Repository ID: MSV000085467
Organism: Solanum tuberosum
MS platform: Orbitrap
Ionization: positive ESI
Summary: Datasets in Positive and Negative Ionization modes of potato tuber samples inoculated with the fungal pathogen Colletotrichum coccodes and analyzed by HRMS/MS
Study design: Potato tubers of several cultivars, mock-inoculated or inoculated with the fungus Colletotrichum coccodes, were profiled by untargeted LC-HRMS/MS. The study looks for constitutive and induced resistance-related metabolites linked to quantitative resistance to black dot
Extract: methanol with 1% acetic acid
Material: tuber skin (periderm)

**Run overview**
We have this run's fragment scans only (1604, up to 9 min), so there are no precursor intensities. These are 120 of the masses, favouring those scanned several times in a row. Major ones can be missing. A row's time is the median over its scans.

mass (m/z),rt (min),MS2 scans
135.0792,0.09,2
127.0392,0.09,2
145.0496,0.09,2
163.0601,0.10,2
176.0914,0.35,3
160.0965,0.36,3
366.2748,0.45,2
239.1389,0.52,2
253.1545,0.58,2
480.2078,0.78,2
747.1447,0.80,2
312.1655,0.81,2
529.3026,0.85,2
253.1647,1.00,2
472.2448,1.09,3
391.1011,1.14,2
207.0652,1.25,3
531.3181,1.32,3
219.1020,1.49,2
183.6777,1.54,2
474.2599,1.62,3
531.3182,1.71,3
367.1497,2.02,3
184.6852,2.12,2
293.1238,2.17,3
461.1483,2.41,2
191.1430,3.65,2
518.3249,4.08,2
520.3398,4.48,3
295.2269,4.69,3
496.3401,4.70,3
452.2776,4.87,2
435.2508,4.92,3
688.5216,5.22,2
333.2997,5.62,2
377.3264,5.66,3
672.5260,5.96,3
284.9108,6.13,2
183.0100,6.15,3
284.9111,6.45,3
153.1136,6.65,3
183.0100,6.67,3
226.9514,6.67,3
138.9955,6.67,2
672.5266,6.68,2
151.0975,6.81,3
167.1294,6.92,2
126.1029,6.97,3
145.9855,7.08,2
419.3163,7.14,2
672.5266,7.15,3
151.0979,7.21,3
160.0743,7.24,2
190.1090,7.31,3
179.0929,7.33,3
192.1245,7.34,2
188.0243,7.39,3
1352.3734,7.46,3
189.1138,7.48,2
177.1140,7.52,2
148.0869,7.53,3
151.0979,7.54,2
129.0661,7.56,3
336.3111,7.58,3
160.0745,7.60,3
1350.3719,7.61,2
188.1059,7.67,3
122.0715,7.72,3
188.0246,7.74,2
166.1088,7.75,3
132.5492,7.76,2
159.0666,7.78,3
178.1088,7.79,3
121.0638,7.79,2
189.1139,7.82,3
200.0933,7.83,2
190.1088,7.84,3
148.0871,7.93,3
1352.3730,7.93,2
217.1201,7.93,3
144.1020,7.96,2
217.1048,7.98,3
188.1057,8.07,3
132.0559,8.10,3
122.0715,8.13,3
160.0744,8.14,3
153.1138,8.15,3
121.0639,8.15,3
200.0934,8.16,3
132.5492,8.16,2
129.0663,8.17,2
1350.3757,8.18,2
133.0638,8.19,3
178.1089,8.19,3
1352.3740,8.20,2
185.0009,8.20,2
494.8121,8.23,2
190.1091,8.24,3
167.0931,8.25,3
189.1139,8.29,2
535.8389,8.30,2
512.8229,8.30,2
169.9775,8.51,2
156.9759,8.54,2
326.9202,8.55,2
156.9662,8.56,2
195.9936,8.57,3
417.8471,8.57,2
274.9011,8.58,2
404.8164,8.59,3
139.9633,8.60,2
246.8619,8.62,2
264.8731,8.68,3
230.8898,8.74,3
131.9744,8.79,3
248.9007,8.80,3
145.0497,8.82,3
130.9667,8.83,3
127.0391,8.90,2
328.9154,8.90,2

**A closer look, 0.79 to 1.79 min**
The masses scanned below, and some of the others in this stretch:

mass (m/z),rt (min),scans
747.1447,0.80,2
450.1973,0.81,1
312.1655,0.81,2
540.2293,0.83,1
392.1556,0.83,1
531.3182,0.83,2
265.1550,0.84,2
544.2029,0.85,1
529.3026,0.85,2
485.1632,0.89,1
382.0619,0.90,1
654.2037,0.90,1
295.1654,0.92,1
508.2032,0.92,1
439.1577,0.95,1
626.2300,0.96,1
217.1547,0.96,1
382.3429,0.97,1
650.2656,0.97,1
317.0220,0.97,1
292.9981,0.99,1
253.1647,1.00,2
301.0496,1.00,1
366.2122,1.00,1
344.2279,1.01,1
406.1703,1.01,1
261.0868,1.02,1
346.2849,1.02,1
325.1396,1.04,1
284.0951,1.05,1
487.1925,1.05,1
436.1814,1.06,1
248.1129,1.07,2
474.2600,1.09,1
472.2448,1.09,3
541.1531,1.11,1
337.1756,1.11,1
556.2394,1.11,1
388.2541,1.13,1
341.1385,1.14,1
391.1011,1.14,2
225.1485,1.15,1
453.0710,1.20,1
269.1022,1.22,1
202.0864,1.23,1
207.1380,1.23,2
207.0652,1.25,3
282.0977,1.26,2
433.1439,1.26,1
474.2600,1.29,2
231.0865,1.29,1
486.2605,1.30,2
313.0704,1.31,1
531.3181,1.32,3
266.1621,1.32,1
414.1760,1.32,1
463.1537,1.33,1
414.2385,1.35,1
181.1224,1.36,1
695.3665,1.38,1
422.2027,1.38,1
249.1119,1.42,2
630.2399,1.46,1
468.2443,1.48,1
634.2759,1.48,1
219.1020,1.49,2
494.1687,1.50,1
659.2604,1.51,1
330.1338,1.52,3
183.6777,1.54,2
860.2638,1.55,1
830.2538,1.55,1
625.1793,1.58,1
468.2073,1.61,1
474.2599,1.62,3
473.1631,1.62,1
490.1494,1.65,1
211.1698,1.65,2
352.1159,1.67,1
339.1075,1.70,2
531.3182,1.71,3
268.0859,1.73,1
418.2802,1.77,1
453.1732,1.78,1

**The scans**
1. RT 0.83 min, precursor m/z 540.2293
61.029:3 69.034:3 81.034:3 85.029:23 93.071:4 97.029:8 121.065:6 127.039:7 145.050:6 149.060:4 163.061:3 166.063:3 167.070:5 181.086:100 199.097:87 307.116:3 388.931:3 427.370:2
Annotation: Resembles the [M+NH4]+ spectrum of jasminoside R (CC1=C(C(=O)OC2OC(COC3OC(CO)C(O)C(O)C3O)C(O)C(O)C2O)C(C)(C)CC=C1, m/z 508.2389); the precursor differs by +O2. So [M+NH4]+ of C22H34O14. The formula is firmer than the structure.
Fragment ions: 199.097 C10H15O4+; 181.086 C10H13O3+; 163.061 C6H11O5+; 145.050 C6H9O4+; 127.039 C6H7O3+; 121.065 C8H9O+; 97.029 C5H5O2+; 93.071 C7H9+; 85.029 C4H5O2+; 81.034 C5H5O+; 69.034 C4H5O+; 61.029 C2H5O2+

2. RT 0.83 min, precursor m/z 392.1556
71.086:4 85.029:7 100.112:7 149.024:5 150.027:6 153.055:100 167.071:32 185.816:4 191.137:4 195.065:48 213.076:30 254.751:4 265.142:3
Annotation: Composition C16H26NO10+; not identified further. Class: Organooxygen compounds.
Fragment ions: 213.076 C10H13O5+ (C6H13NO5 lost); 195.065 C10H11O4+ (C6H15NO6 lost); 167.071 C9H11O3+; 153.055 C8H9O3+; 149.024 C8H5O3+; 85.029 C4H5O2+

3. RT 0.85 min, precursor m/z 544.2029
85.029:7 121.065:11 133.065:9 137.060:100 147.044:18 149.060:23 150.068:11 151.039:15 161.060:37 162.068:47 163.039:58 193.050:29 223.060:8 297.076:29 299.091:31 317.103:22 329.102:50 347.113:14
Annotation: Ion C24H34NO13+, likely [M+NH4]+ of C24H30O13; structure open. Class: Lignan glycosides.
Fragment ions: 347.113 C18H19O7+ (C6H15NO6 lost); 317.103 C17H17O6+; 299.091 C17H15O5+; 297.076 C17H13O5+; 223.060 C11H11O5+; 193.050 C10H9O4+; 163.039 C9H7O3+; 162.068 C10H10O2+•; 161.060 C10H9O2+; 151.039 C8H7O3+; 150.068 C9H10O2+•; 149.060 C9H9O2+; 147.044 C9H7O2+; 137.060 C8H9O2+; 133.065 C9H9O+; 121.065 C8H9O+; 85.029 C4H5O2+

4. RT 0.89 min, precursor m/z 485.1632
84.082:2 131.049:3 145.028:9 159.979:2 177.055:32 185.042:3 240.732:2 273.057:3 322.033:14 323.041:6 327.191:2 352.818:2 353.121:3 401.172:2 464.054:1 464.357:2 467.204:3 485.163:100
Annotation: Ion C20H30NaO12+, likely [M+Na]+ of C20H30O12; structure open. Class: Organooxygen compounds. This ion alone may not settle the call.
Fragment ions: 485.163 C20H30NaO12+ (precursor); 353.121 C15H22NaO8+ (C5H8O4 lost); 273.057 C9H14NaO8+; 185.042 C6H10NaO5+; 177.055 C10H9O3+; 145.028 C9H5O2+; 131.049 C9H7O+

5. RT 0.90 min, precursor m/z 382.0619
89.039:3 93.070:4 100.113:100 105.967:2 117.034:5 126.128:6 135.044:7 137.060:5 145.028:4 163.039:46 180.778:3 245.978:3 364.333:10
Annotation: Precursor ion composition C12H16NO13+; no structure assigned.
Fragment ions: 163.039 C9H7O3+; 145.028 C9H5O2+; 137.060 C8H9O2+; 135.044 C8H7O2+; 117.034 C8H5O+

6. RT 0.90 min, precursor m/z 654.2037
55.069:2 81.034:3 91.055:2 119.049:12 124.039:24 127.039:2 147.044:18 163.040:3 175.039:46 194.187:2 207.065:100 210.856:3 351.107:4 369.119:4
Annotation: Ion formula probably C29H36NO16+.
Fragment ions: 207.065 C11H11O4+; 175.039 C10H7O3+; 147.044 C9H7O2+; 124.039 C6H6NO2+; 119.049 C8H7O+

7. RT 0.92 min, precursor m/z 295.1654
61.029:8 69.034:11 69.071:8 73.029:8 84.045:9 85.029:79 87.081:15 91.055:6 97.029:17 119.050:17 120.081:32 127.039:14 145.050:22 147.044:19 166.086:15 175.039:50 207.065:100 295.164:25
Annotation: Ion C15H23N2O4+; neutral C15H22N2O4, RDBE 6; structure open.
Fragment ions: 295.164 C15H23N2O4+ (precursor); 207.065 C11H11O4+ (C4H12N2 lost); 166.086 C9H12NO2+ (C6H11NO2 lost); 147.044 C9H7O2+ (C6H16N2O2 lost); 145.050 C6H9O4+ (C9H14N2 lost); 127.039 C6H7O3+ (C9H16N2O lost); 120.081 C8H10N+ (C7H13NO4 lost); 119.050 C8H7O+ (C7H16N2O3 lost); 97.029 C5H5O2+ (C10H18N2O2 lost); 91.055 C7H7+; 87.081 C5H11O+; 85.029 C4H5O2+; 84.045 C4H6NO+; 73.029 C3H5O2+; 69.071 C5H9+; 69.034 C4H5O+; 61.029 C2H5O2+

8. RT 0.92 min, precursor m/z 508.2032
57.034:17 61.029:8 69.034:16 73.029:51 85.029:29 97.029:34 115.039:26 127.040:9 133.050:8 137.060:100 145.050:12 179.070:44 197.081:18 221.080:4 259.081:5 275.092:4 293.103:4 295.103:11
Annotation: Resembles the [M+NH4]+ spectrum of 2-(4-Methoxyphenyl)ethyl 6-O-alpha-L-arabinopyranosyl-beta-D-glucopyranoside (COc1ccc(CCOC2OC(COC3OCC(O)C(O)C3O)C(O)C(O)C2O)cc1, m/z 464.2126); the precursor differs by +CO2. Likely C21H30O13, observed as [M+NH4]+. Treat the relationship as a lead only.
Fragment ions: 295.103 C11H19O9+; 275.092 C15H15O5+; 259.081 C11H15O7+; 221.080 C12H13O4+; 197.081 C10H13O4+; 179.070 C10H11O3+; 145.050 C6H9O4+; 133.050 C5H9O4+; 127.040 C6H7O3+; 115.039 C5H7O3+; 97.029 C5H5O2+; 85.029 C4H5O2+; 73.029 C3H5O2+; 69.034 C4H5O+; 61.029 C2H5O2+; 57.034 C3H5O+

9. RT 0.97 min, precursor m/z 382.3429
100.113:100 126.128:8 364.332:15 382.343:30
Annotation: Ion C22H44N3O2+, likely [M+H]+ of C22H43N3O2; structure open.
Fragment ions: 382.343 C22H44N3O2+ (precursor); 364.332 C22H42N3O+ (H2O lost); 126.128 C8H16N+; 100.113 C6H14N+

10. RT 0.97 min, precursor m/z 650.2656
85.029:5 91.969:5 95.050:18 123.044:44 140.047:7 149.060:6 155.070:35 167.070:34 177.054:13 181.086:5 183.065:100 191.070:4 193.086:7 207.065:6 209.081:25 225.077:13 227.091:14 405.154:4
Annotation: Ion C28H44NO16+, likely [M+NH4]+ of C28H40O16; structure open.
Fragment ions: 227.091 C11H15O5+; 225.077 C11H13O5+; 209.081 C11H13O4+; 207.065 C11H11O4+; 193.086 C11H13O3+; 191.070 C11H11O3+; 183.065 C9H11O4+; 181.086 C10H13O3+; 177.054 C10H9O3+; 167.070 C9H11O3+; 155.070 C8H11O3+; 149.060 C9H9O2+; 123.044 C7H7O2+; 95.050 C6H7O+; 85.029 C4H5O2+

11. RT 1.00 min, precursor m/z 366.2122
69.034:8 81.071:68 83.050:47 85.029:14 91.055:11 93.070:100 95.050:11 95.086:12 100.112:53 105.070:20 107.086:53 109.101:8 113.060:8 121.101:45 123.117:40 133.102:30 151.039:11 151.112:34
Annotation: Composition C16H32NO8+; not identified further.
Fragment ions: 151.112 C10H15O+; 151.039 C8H7O3+; 133.102 C10H13+; 123.117 C9H15+; 121.101 C9H13+; 113.060 C6H9O2+; 109.101 C8H13+; 107.086 C8H11+; 105.070 C8H9+; 95.086 C7H11+; 95.050 C6H7O+; 93.070 C7H9+; 91.055 C7H7+; 85.029 C4H5O2+; 83.050 C5H7O+; 81.071 C6H9+; 69.034 C4H5O+

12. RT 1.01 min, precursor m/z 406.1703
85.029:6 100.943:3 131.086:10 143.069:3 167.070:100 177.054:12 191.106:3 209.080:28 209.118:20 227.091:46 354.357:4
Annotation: Ion C17H28NO10+, likely [M+NH4]+ of C17H24O10; structure open. Class: Organooxygen compounds.
Candidates for C17H24O10 [M+NH4]+, with the chance of each: COc1cc(CCC(=O)O)cc(OC)c1OC1OC(CO)C(O)C(O)C1O (in silico): 16%; COc1cc(CCC(=O)OC2OC(CO)C(O)C(O)C2O)cc(OC)c1O (in silico): 3%; something else: 81%
Fragment ions: 227.091 C11H15O5+ (C6H13NO5 lost); 209.118 C12H17O3+ (C5H11NO7 lost); 209.080 C11H13O4+ (C6H15NO6 lost); 177.054 C10H9O3+; 167.070 C9H11O3+; 131.086 C10H11+; 85.029 C4H5O2+

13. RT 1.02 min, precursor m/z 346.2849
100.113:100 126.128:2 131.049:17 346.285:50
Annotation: Ion C21H36N3O+, likely [M+H]+ of C21H35N3O; structure open.
Candidates for C21H35N3O [M+H]+, with the chance of each: CN(C)CCCCN(CCCCN(C)C)C(=O)C=Cc1ccccc1 (in silico): 21%; something else: 79%
Fragment ions: 346.285 C21H36N3O+ (precursor); 131.049 C9H7O+; 100.113 C6H14N+

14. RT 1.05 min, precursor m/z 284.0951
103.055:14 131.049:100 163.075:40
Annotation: Composition C13H18NO4S+; not identified further. Class: Carboxylic acids and derivatives.
Fragment ions: 163.075 C10H11O2+ (C3H7NO2S lost); 131.049 C9H7O+ (C4H11NO3S lost); 103.055 C8H7+ (C5H11NO4S lost)

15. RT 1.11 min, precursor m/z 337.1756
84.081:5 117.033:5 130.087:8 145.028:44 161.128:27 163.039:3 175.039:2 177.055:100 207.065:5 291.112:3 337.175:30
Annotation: Ion C17H25N2O5+, likely [M+H]+ of C17H24N2O5; structure open.
Candidates for C17H24N2O5 [M+H]+, with the chance of each: CNC(CCCCNC(=O)C=Cc1ccc(O)c(OC)c1)C(=O)O (in silico): 9%; CNCCCCC(NC(=O)C=Cc1ccc(O)c(OC)c1)C(=O)O (in silico): 6%; something else: 85%
Fragment ions: 337.175 C17H25N2O5+ (precursor); 207.065 C11H11O4+ (C6H14N2O lost); 177.055 C10H9O3+ (C7H16N2O2 lost); 161.128 C7H17N2O2+ (C10H8O3 lost); 145.028 C9H5O2+ (C8H20N2O3 lost); 130.087 C6H12NO2+; 117.033 C8H5O+; 84.081 C5H10N+

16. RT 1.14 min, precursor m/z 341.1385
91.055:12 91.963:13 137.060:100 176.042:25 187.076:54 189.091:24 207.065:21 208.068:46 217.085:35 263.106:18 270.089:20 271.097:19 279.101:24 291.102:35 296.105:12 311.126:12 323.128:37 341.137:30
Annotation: [M+H-H2O]+ of C20H22O6; best candidate, uncertain: pinoresinol, COc1cc(C2OCC3C(c4ccc(O)c(OC)c4)OCC23)ccc1O.
Candidates for C20H22O6 [M+H-H2O]+, with the chance of each: pinoresinol, COc1cc(C2OCC3C(c4ccc(O)c(OC)c4)OCC23)ccc1O: 69%; COc1cc(C2c3cc(O)c(OC)cc3CC3C(O)OCC23)ccc1O: 8%; COc1cc(C2c3cc(O)c(OC)cc3C(O)C3COCC23)ccc1O: 7%; something else: 16%
Fragment ions: 341.137 C20H21O5+ (precursor); 323.128 C20H19O4+ (H2O lost); 296.105 C18H16O4+•; 291.102 C19H15O3+; 279.101 C18H15O3+ (C2H6O2 lost); 271.097 C16H15O4+ (C4H6O lost); 270.089 C16H14O4+•; 263.106 C18H15O2+ (C2H6O3 lost); 217.085 C13H13O3+ (C7H8O2 lost); 207.065 C11H11O4+ (C9H10O lost); 189.091 C12H13O2+ (C8H8O3 lost); 187.076 C12H11O2+ (C8H10O3 lost); 137.060 C8H9O2+; 91.055 C7H7+

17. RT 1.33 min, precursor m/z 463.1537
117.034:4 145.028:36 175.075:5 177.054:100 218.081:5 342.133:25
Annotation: Ion C22H27N2O7S+, likely [M+H]+ of C22H26N2O7S; structure open. Class: Carboxylic acids and derivatives.
Candidates for C22H26N2O7S [M+H]+, with the chance of each: COc1cc(C=CC(=O)NCC(SCC(N)C(=O)O)c2ccc(O)c(OC)c2)ccc1O (in silico): 14%; something else: 86%
Fragment ions: 342.133 C19H20NO5+ (C3H7NO2S lost); 218.081 C12H12NO3+; 177.054 C10H9O3+; 145.028 C9H5O2+

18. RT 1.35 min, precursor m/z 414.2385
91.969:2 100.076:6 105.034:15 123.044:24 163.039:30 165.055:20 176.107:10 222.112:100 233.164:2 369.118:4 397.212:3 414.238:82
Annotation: Ion C23H32N3O4+, likely [M+H]+ of C23H31N3O4; structure open. Class: Benzene and substituted derivatives.
Candidates for C23H31N3O4 [M+H]+, with the chance of each: O=C(CCc1ccc(O)c(O)c1)NCCCNCCCCNC(=O)c1ccccc1 (in silico): 20%; something else: 80%
Fragment ions: 414.238 C23H32N3O4+ (precursor); 222.112 C12H16NO3+ (C11H16N2O lost); 176.107 C11H14NO+; 165.055 C9H9O3+; 163.039 C9H7O3+; 123.044 C7H7O2+; 105.034 C7H5O+; 100.076 C5H10NO+

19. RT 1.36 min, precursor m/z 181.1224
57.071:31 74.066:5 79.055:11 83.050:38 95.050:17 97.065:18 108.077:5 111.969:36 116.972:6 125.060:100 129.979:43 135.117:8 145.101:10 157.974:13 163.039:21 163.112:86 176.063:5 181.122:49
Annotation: Composition C11H17O2+; not identified further.
Fragment ions: 181.122 C11H17O2+ (precursor); 163.112 C11H15O+ (H2O lost); 145.101 C11H13+ (2 H2O lost); 135.117 C10H15+ (CH2O2 lost); 125.060 C7H9O2+ (C4H8 lost); 97.065 C6H9O+ (C5H8O lost); 95.050 C6H7O+ (C5H10O lost); 83.050 C5H7O+ (C6H10O lost); 79.055 C6H7+ (C5H10O2 lost); 57.071 C4H9+ (C7H8O2 lost)

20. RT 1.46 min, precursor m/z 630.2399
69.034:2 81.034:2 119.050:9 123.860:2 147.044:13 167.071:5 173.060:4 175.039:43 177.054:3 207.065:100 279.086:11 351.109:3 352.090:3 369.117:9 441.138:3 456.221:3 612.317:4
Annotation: Ion C28H40NO15+, likely [M+NH4]+ of C28H36O15; structure open.
Candidates for C28H36O15 [M+NH4]+, with the chance of each: COc1cc(C=CC(=O)OCC2OC(OC3OC=CC4(O)C(O)CC(C)(OC(C)=O)C34)C(O)C(O)C2O)cc(OC)c1O: 10%; something else: 90%
Fragment ions: 369.117 C17H21O9+; 279.086 C14H15O6+; 207.065 C11H11O4+; 175.039 C10H7O3+; 173.060 C11H9O2+; 167.071 C9H11O3+; 147.044 C9H7O2+; 119.050 C8H7O+

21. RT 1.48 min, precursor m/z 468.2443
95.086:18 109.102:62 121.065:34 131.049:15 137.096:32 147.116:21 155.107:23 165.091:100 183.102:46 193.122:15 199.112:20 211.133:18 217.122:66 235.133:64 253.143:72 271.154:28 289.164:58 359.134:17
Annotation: Ion C20H38NO11+, likely [M+NH4]+ of C20H34O11; structure open.
Candidates for C20H34O11 [M+NH4]+, with the chance of each: CC(CC=CCC(C)C(CC(=O)O)OC1OC(CO)C(O)C(O)C1O)C(O)CC(=O)O: 36%; something else: 64%
Fragment ions: 289.164 C14H25O6+ (C6H13NO5 lost); 271.154 C14H23O5+ (C6H15NO6 lost); 253.143 C14H21O4+; 235.133 C14H19O3+; 217.122 C14H17O2+; 211.133 C12H19O3+; 199.112 C14H15O+; 193.122 C12H17O2+; 183.102 C10H15O3+; 165.091 C10H13O2+; 155.107 C9H15O2+; 147.116 C11H15+; 137.096 C9H13O+; 131.049 C9H7O+; 121.065 C8H9O+; 109.102 C8H13+; 95.086 C7H11+

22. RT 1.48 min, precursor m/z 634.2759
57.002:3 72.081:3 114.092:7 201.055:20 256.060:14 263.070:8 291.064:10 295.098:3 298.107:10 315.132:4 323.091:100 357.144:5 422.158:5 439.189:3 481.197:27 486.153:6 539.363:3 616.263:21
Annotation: Ion C34H40N3O9+, likely [M+H]+ of C34H39N3O9; structure open. Class: Aryltetralin lignans.
Candidates for C34H39N3O9 [M+H]+, with the chance of each: COc1cc(C2c3cc(O)c(OC)cc3C=C(C(=O)NCCCCNC(C)=O)C2C(=O)NCC(O)c2ccc(O)cc2)ccc1O (in silico): 11%; something else: 89%
Fragment ions: 481.197 C26H29N2O7+ (C8H11NO2 lost); 422.158 C19H24N3O8+; 357.144 C19H21N2O5+; 323.091 C19H15O5+; 298.107 C17H16NO4+; 256.060 C14H10NO4+; 201.055 C12H9O3+; 114.092 C6H12NO+

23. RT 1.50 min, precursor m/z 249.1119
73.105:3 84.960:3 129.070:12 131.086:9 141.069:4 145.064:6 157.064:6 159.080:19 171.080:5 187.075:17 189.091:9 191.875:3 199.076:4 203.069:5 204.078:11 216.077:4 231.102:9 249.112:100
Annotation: Composition C14H17O4+; not identified further.
Fragment ions: 249.112 C14H17O4+ (precursor); 231.102 C14H15O3+ (H2O lost); 204.078 C12H12O3+•; 199.076 C13H11O2+; 189.091 C12H13O2+ (C2H4O2 lost); 187.075 C12H11O2+ (C2H6O2 lost); 171.080 C12H11O+ (C2H6O3 lost); 159.080 C11H11O+ (C3H6O3 lost); 157.064 C11H9O+ (C3H8O3 lost); 145.064 C10H9O+ (C4H8O3 lost); 141.069 C11H9+ (C3H8O4 lost); 131.086 C10H11+ (C4H6O4 lost); 129.070 C10H9+ (C4H8O4 lost)

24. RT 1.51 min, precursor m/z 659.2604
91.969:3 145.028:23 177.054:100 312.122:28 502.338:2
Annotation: Composition C36H39N2O10+; not identified further.
Fragment ions: 312.122 C18H18NO4+; 177.054 C10H9O3+; 145.028 C9H5O2+

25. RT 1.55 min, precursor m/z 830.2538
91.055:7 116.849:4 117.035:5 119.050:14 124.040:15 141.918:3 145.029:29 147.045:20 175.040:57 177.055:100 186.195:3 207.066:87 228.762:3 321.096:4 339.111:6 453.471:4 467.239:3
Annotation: Ion formula probably C39H44NO19+.
Fragment ions: 207.066 C11H11O4+; 177.055 C10H9O3+; 175.040 C10H7O3+; 147.045 C9H7O2+; 145.029 C9H5O2+; 124.040 C6H6NO2+; 119.050 C8H7O+; 91.055 C7H7+

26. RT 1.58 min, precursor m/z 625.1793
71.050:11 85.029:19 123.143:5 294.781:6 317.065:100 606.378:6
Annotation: Composition C28H33O16+; not identified further. Class: Flavonoids.
Fragment ions: 317.065 C16H13O7+; 85.029 C4H5O2+; 71.050 C4H7O+

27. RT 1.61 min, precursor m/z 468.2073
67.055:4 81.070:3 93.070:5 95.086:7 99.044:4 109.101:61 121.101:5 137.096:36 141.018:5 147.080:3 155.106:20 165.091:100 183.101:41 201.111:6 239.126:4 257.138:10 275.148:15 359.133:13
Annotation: Ion C19H34NO12+, likely [M+NH4]+ of C19H30O12; structure open.
Fragment ions: 359.133 C16H23O9+; 257.138 C13H21O5+; 201.111 C10H17O4+; 183.101 C10H15O3+; 165.091 C10H13O2+; 155.106 C9H15O2+; 141.018 C6H5O4+; 137.096 C9H13O+; 121.101 C9H13+; 109.101 C8H13+; 95.086 C7H11+; 93.070 C7H9+; 67.055 C5H7+

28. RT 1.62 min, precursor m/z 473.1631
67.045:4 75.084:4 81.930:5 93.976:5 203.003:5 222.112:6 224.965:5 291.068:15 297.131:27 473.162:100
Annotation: Comes out with scan 27, and the two masses fit one molecule, C19H30O12, as [M+NH4]+ there and [M+Na]+ here. So this ion is probably C19H30NaO12+.
Fragment ions: 473.162 C19H30NaO12+ (precursor); 297.131 C13H22NaO6+ (C6H8O6 lost); 291.068 C9H16NaO9+ (C10H14O3 lost)

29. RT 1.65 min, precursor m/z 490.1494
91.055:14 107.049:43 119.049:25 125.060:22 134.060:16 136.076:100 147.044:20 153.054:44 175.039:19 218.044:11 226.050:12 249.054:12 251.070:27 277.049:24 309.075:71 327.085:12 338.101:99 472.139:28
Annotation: Composition C27H24NO8+; not identified further.
Fragment ions: 472.139 C27H22NO7+ (H2O lost); 338.101 C19H16NO5+ (C8H8O3 lost); 327.085 C18H15O6+ (C9H9NO2 lost); 309.075 C18H13O5+ (C9H11NO3 lost); 277.049 C17H9O4+; 251.070 C16H11O3+; 249.054 C16H9O3+; 226.050 C13H8NO3+; 218.044 C11H8NO4+; 175.039 C10H7O3+; 153.054 C8H9O3+; 147.044 C9H7O2+; 136.076 C8H10NO+; 134.060 C8H8NO+; 125.060 C7H9O2+; 119.049 C8H7O+; 107.049 C7H7O+; 91.055 C7H7+

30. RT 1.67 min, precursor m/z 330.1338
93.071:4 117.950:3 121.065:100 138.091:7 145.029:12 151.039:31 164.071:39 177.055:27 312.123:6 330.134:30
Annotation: Ion C18H20NO5+, likely [M+H]+ of C18H19NO5; structure open.
Fragment ions: 330.134 C18H20NO5+ (precursor); 312.123 C18H18NO4+ (H2O lost); 177.055 C10H9O3+ (C8H11NO2 lost); 164.071 C9H10NO2+ (C9H10O3 lost); 151.039 C8H7O3+ (C10H13NO2 lost); 145.029 C9H5O2+ (C9H15NO3 lost); 138.091 C8H12NO+ (C10H8O4 lost); 121.065 C8H9O+; 93.071 C7H9+

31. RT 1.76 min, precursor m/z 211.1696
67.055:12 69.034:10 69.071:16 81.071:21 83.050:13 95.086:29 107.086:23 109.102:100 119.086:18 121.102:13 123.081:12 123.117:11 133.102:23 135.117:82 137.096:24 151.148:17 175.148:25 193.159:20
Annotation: Composition C13H23O2+; not identified further.
Fragment ions: 193.159 C13H21O+ (H2O lost); 175.148 C13H19+ (2 H2O lost); 151.148 C11H19+ (C2H4O2 lost); 137.096 C9H13O+ (C4H10O lost); 135.117 C10H15+ (C3H8O2 lost); 133.102 C10H13+; 123.117 C9H15+ (C4H8O2 lost); 123.081 C8H11O+ (C5H12O lost); 121.102 C9H13+ (C4H10O2 lost); 109.102 C8H13+ (C5H10O2 lost); 107.086 C8H11+ (C5H12O2 lost); 95.086 C7H11+ (C6H12O2 lost); 83.050 C5H7O+ (C8H16O lost); 81.071 C6H9+ (C7H14O2 lost); 69.071 C5H9+ (C8H14O2 lost); 69.034 C4H5O+ (C9H18O lost); 67.055 C5H7+ (C8H16O2 lost)

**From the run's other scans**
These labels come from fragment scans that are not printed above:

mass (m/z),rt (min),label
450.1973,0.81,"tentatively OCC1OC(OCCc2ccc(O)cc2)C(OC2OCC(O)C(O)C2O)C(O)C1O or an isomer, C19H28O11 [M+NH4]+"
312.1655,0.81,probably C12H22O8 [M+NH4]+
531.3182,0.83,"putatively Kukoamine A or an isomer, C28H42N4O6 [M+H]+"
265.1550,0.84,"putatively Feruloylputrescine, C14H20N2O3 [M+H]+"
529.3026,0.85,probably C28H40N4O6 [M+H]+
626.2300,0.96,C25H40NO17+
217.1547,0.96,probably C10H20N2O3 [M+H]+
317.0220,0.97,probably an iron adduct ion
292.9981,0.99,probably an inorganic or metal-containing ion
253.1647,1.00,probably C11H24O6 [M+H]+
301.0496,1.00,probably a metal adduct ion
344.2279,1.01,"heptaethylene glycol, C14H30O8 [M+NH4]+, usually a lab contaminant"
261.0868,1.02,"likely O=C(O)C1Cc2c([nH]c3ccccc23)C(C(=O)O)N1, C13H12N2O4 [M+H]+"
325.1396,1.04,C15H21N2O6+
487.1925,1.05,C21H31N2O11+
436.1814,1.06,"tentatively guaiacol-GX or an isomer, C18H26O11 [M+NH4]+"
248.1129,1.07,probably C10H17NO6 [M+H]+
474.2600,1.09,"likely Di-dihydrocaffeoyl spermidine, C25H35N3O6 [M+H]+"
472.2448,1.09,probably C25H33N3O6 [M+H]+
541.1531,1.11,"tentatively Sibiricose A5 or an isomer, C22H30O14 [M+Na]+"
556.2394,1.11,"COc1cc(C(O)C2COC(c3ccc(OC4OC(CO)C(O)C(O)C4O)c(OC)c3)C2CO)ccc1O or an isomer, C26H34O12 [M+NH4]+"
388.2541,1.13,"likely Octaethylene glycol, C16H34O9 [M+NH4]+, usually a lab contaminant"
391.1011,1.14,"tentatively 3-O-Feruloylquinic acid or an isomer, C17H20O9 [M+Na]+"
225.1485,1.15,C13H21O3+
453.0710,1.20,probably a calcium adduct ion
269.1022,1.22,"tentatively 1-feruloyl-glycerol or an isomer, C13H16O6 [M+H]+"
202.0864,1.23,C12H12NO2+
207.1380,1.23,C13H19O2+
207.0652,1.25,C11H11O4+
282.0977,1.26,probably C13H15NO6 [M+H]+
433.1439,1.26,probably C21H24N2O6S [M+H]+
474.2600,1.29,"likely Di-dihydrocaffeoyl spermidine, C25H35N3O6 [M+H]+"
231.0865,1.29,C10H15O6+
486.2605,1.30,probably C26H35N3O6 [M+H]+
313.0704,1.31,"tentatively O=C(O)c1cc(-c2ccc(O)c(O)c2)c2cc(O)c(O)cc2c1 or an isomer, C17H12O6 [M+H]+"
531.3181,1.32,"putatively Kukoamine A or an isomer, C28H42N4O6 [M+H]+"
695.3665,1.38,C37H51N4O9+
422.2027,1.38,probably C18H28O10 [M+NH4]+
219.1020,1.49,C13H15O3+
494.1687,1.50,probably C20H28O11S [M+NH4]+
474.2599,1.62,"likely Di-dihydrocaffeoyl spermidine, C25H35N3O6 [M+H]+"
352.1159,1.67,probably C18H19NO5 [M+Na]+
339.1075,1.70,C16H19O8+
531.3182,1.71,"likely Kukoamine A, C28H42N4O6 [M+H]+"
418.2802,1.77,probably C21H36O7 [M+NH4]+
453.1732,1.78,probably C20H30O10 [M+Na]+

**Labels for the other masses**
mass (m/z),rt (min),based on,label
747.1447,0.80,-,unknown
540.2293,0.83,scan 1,probably C22H34O14 [M+NH4]+
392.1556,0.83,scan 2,C16H26NO10+
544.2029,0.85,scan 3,probably C24H30O13 [M+NH4]+
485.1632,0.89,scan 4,probably C20H30O12 [M+Na]+
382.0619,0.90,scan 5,C12H16NO13+
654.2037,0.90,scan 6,tentatively C29H36NO16+
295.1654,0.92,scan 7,C15H23N2O4+
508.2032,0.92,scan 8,probably C21H30O13 [M+NH4]+
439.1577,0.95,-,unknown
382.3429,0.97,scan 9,probably C22H43N3O2 [M+H]+
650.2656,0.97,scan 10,probably C28H40O16 [M+NH4]+
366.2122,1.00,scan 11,C16H32NO8+
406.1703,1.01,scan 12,probably C17H24O10 [M+NH4]+
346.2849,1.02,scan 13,probably C21H35N3O [M+H]+
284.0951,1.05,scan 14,C13H18NO4S+
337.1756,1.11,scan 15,probably C17H24N2O5 [M+H]+
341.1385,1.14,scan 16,"tentatively pinoresinol, C20H22O6 [M+H-H2O]+"
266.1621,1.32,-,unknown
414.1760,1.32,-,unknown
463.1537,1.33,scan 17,probably C22H26N2O7S [M+H]+
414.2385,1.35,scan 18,probably C23H31N3O4 [M+H]+
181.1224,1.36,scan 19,C11H17O2+
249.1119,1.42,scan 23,C14H17O4+
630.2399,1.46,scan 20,probably C28H36O15 [M+NH4]+
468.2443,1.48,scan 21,probably C20H34O11 [M+NH4]+
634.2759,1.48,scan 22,probably C34H39N3O9 [M+H]+
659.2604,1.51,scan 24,C36H39N2O10+
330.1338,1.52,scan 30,probably C18H19NO5 [M+H]+
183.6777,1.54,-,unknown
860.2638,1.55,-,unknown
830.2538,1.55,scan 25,tentatively C39H44NO19+
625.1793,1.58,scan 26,C28H33O16+
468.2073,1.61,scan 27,probably C19H30O12 [M+NH4]+
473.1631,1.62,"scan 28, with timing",probably [M+Na]+ of the molecule that gives 468.2073 (C19H30O12)
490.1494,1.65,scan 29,C27H24NO8+
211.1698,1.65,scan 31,C13H23O2+
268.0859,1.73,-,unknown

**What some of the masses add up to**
- At 1.61 min, 2 masses probably come from one molecule, C19H30O12: 468.2073 [M+NH4]+ and 473.1631 [M+Na]+.